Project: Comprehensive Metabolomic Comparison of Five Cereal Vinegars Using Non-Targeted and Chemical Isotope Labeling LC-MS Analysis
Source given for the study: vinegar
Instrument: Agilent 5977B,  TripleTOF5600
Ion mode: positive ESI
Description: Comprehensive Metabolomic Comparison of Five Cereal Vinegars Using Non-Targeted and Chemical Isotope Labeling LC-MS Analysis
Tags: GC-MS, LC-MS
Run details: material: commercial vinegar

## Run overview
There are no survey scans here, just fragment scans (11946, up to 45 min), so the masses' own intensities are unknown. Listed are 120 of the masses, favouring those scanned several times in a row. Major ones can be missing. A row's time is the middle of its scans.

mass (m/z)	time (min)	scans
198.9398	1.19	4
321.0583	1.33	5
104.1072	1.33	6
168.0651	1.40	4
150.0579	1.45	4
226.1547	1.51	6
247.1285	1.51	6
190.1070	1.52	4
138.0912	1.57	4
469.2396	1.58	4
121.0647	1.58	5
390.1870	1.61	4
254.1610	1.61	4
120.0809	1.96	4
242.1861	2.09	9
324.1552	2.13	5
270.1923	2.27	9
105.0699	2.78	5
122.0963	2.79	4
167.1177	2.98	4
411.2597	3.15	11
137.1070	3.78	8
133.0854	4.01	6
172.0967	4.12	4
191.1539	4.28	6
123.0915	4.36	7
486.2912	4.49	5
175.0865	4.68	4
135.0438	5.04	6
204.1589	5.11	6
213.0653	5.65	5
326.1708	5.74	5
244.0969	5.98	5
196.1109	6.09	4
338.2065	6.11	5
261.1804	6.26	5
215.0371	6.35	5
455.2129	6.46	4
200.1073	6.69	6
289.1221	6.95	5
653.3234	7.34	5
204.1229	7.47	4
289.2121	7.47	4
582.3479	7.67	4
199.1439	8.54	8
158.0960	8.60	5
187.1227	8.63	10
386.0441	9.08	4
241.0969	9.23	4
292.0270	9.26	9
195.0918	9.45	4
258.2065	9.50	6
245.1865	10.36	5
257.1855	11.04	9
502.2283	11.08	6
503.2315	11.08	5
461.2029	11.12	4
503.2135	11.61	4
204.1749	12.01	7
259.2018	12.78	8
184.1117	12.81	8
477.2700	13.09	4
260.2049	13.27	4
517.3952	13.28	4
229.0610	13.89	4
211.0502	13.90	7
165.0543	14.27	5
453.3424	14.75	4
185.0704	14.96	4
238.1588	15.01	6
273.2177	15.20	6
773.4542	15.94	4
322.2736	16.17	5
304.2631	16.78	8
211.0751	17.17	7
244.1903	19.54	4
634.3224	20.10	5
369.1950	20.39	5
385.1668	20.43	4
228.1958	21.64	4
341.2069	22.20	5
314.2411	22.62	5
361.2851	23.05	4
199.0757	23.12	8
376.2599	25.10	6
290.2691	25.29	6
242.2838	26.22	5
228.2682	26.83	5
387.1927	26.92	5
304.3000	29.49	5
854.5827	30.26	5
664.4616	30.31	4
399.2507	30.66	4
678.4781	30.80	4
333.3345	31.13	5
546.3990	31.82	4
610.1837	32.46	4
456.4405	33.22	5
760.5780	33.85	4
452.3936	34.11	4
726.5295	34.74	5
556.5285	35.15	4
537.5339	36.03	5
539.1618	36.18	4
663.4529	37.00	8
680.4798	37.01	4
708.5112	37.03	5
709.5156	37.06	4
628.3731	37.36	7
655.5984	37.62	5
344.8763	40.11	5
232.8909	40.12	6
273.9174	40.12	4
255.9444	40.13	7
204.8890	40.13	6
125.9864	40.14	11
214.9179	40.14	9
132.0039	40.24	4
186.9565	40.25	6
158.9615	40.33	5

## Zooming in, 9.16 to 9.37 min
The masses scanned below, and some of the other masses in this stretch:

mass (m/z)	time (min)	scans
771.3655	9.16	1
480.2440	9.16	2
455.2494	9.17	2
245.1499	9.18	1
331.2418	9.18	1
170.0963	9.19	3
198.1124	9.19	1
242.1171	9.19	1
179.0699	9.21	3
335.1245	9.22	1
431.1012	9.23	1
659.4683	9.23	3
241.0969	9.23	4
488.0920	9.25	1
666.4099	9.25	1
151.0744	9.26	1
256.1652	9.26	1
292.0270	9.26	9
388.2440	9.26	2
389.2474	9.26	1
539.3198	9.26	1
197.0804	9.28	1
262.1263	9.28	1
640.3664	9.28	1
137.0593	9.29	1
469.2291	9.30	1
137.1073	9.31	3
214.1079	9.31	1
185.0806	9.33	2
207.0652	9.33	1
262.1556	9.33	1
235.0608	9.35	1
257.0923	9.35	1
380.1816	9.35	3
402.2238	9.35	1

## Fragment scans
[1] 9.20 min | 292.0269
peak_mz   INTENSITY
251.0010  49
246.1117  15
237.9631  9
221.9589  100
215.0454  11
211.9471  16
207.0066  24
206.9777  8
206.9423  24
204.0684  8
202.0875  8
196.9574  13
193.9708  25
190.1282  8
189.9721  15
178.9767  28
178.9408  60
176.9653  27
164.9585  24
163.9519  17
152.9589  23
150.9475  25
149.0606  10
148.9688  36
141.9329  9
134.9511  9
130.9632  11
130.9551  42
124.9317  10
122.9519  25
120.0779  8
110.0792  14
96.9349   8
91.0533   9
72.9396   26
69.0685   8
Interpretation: Likely inorganic or metal-containing ion. A better scan would help confirm this.

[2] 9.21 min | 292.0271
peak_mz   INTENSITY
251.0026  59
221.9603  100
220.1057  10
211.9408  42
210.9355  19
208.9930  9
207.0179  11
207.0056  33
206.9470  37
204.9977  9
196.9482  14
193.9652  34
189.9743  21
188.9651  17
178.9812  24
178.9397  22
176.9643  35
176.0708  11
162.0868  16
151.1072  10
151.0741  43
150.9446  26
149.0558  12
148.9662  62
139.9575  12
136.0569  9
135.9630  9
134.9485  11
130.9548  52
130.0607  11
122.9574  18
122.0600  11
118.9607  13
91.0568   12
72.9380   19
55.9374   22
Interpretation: Likely inorganic or metal-containing ion. A better scan would help confirm this.

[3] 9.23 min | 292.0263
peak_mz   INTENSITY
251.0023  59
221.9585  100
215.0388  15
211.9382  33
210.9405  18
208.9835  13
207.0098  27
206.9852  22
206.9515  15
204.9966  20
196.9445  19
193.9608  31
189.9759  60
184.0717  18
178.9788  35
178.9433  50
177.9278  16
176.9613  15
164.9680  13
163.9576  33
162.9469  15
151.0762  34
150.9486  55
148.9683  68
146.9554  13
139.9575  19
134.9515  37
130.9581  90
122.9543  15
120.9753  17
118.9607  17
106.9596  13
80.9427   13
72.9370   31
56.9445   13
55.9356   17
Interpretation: Likely inorganic or metal-containing ion. A better scan would help confirm this.

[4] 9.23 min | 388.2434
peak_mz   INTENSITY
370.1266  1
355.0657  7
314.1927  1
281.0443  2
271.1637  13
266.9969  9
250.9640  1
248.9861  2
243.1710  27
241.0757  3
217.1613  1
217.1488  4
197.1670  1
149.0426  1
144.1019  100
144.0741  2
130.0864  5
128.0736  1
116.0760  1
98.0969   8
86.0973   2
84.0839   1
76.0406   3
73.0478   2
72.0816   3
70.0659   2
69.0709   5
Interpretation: C18H34N3O6+; most likely C18H33N3O6 as [M+H]+. No structure assigned.
Peak assignments: 69.0709 C5H9+; 98.0969 C6H12N+; 130.0864 C6H12NO2+; 144.1019 C7H14NO2+; 243.1710 C12H23N2O3+

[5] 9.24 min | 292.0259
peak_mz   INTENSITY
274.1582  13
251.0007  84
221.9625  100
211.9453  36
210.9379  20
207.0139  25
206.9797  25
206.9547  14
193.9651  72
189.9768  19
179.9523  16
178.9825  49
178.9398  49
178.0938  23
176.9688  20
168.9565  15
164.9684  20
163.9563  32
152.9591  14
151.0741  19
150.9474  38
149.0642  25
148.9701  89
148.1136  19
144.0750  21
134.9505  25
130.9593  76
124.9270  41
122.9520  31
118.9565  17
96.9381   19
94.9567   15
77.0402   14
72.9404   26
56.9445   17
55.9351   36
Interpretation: Likely inorganic or metal-containing ion. A better scan would help confirm this.

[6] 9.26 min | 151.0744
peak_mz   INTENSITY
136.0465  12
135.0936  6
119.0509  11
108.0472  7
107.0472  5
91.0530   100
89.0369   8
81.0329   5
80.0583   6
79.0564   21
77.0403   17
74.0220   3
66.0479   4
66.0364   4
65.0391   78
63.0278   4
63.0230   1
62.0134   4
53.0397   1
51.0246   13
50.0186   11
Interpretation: Mass differences fit C2H4O2 to 91.0530. Fragments with one fitting formula: 65.0391 C5H5+.

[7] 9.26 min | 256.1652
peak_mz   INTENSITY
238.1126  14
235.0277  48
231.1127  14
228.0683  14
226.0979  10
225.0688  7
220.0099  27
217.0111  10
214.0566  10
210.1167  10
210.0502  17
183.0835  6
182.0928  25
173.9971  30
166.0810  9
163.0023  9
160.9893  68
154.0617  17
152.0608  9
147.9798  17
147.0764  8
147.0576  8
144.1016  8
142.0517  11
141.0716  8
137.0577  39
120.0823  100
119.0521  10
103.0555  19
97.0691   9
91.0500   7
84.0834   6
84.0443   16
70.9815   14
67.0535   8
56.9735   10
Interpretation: Fragments with one fitting formula: 147.0764 C5H11N2O3+, 84.0443 C4H6NO+.

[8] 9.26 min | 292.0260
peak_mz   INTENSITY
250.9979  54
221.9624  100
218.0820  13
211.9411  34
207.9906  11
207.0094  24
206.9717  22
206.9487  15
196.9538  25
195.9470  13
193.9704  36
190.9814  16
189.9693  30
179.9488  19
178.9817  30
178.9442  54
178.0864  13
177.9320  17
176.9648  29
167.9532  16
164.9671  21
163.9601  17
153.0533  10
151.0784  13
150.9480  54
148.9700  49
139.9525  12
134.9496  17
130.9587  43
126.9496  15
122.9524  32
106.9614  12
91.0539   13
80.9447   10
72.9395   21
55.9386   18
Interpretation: Likely inorganic or metal-containing ion.

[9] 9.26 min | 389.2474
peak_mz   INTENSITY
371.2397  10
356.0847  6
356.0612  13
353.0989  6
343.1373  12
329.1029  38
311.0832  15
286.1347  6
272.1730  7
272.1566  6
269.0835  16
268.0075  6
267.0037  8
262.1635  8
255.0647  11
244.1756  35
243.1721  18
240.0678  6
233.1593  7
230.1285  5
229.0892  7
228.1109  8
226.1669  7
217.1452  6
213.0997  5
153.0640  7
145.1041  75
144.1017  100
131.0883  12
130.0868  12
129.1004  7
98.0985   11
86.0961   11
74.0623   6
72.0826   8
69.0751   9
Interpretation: Ion formula C18H34N3O6+; adduct and structure open. The selected precursor is its M+1 isotope peak.

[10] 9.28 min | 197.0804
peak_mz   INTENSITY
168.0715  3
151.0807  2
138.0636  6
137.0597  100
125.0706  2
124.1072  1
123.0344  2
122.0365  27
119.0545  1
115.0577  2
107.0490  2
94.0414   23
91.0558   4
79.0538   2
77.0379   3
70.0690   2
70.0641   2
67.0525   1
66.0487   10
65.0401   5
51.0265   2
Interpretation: C10H13O4+; most likely C10H12O4 as [M+H]+. No structure assigned.
Peak assignments: 94.0414 C6H6O+•; 122.0365 C7H6O2+•; 137.0597 C8H9O2+
Possible structures for C10H12O4 [M+H]+ (probability): COC(=O)Cc1ccc(O)c(OC)c1: 11%; 4Hydroxy3MEthoxyPhenylPropionic acid, COc1cc(CCC(=O)O)ccc1O: 7%; none of these: 82%

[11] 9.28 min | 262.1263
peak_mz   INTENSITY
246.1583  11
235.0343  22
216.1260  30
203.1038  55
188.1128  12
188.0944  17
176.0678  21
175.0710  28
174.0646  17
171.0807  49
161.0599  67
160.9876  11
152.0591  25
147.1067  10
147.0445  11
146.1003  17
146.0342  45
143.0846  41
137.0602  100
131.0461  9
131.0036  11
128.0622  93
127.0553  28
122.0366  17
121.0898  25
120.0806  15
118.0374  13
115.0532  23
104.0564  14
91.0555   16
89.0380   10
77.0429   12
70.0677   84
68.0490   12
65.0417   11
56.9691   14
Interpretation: Tentative composition C11H20NO6+. This spectrum alone may not be enough to confirm it.

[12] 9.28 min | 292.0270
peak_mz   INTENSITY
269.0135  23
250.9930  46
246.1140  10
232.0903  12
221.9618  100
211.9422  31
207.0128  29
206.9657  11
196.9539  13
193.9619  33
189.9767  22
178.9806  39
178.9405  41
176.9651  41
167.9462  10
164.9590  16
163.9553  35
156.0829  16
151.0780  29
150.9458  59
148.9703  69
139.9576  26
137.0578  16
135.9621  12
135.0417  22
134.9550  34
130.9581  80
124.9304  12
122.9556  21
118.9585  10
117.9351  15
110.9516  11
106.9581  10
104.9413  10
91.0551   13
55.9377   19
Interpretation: Likely inorganic or metal-containing ion. A better scan would help confirm this.

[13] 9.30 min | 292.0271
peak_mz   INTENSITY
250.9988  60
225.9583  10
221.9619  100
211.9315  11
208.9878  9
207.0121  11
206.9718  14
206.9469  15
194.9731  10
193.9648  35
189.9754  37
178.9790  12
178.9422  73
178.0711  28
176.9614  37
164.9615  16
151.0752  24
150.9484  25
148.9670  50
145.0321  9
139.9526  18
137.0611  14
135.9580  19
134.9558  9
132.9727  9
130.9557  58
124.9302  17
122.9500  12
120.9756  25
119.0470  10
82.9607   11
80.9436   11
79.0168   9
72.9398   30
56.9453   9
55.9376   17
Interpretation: Likely inorganic or metal-containing ion. A better scan would help confirm this.

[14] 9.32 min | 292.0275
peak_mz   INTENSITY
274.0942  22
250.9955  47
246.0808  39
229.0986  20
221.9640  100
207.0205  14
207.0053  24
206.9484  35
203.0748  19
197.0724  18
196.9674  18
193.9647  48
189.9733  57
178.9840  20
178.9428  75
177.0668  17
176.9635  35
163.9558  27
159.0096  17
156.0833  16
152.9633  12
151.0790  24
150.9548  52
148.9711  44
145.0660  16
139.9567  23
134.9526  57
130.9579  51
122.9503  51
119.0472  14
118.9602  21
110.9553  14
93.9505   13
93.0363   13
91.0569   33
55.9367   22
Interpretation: Likely inorganic or metal-containing ion. A better scan would help confirm this.

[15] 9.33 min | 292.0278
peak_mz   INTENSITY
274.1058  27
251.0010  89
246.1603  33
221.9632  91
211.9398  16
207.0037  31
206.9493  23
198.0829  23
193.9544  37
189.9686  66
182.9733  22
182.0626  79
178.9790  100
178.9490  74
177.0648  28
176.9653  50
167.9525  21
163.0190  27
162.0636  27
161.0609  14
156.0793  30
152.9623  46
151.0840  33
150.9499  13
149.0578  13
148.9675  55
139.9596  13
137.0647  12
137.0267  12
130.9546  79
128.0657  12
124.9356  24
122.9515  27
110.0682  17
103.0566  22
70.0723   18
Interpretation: Likely inorganic or metal-containing ion. A better scan would help confirm this.

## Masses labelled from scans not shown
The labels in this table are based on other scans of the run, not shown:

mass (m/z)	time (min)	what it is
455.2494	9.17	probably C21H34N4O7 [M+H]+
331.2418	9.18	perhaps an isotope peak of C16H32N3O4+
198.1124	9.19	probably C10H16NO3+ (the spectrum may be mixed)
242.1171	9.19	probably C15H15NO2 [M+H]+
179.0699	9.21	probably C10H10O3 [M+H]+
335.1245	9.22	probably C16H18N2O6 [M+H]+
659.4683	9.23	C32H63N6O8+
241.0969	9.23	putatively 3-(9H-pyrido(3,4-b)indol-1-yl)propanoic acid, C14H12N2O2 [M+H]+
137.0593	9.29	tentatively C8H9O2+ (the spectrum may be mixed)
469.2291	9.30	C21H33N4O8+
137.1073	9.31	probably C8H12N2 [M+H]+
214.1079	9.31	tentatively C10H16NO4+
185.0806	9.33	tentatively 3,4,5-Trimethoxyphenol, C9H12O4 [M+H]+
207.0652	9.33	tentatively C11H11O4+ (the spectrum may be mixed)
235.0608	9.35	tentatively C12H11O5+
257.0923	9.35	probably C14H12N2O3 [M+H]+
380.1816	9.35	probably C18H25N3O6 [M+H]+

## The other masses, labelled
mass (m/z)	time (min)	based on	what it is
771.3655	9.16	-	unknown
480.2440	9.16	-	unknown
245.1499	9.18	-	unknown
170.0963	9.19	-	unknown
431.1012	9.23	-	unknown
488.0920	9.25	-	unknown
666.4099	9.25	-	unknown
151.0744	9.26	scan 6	unknown
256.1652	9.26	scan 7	unknown
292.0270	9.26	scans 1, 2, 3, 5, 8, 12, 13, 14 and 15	probably an inorganic or metal-containing ion
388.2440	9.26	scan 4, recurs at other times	probably C18H33N3O6 [M+H]+ (perhaps background, or a peak's tail)
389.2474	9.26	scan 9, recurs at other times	perhaps an isotope peak of C18H34N3O6+ (perhaps background, or a peak's tail)
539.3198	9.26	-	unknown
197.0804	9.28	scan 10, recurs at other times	probably C10H12O4 [M+H]+ (perhaps background, or a peak's tail)
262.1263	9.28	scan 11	tentatively C11H20NO6+
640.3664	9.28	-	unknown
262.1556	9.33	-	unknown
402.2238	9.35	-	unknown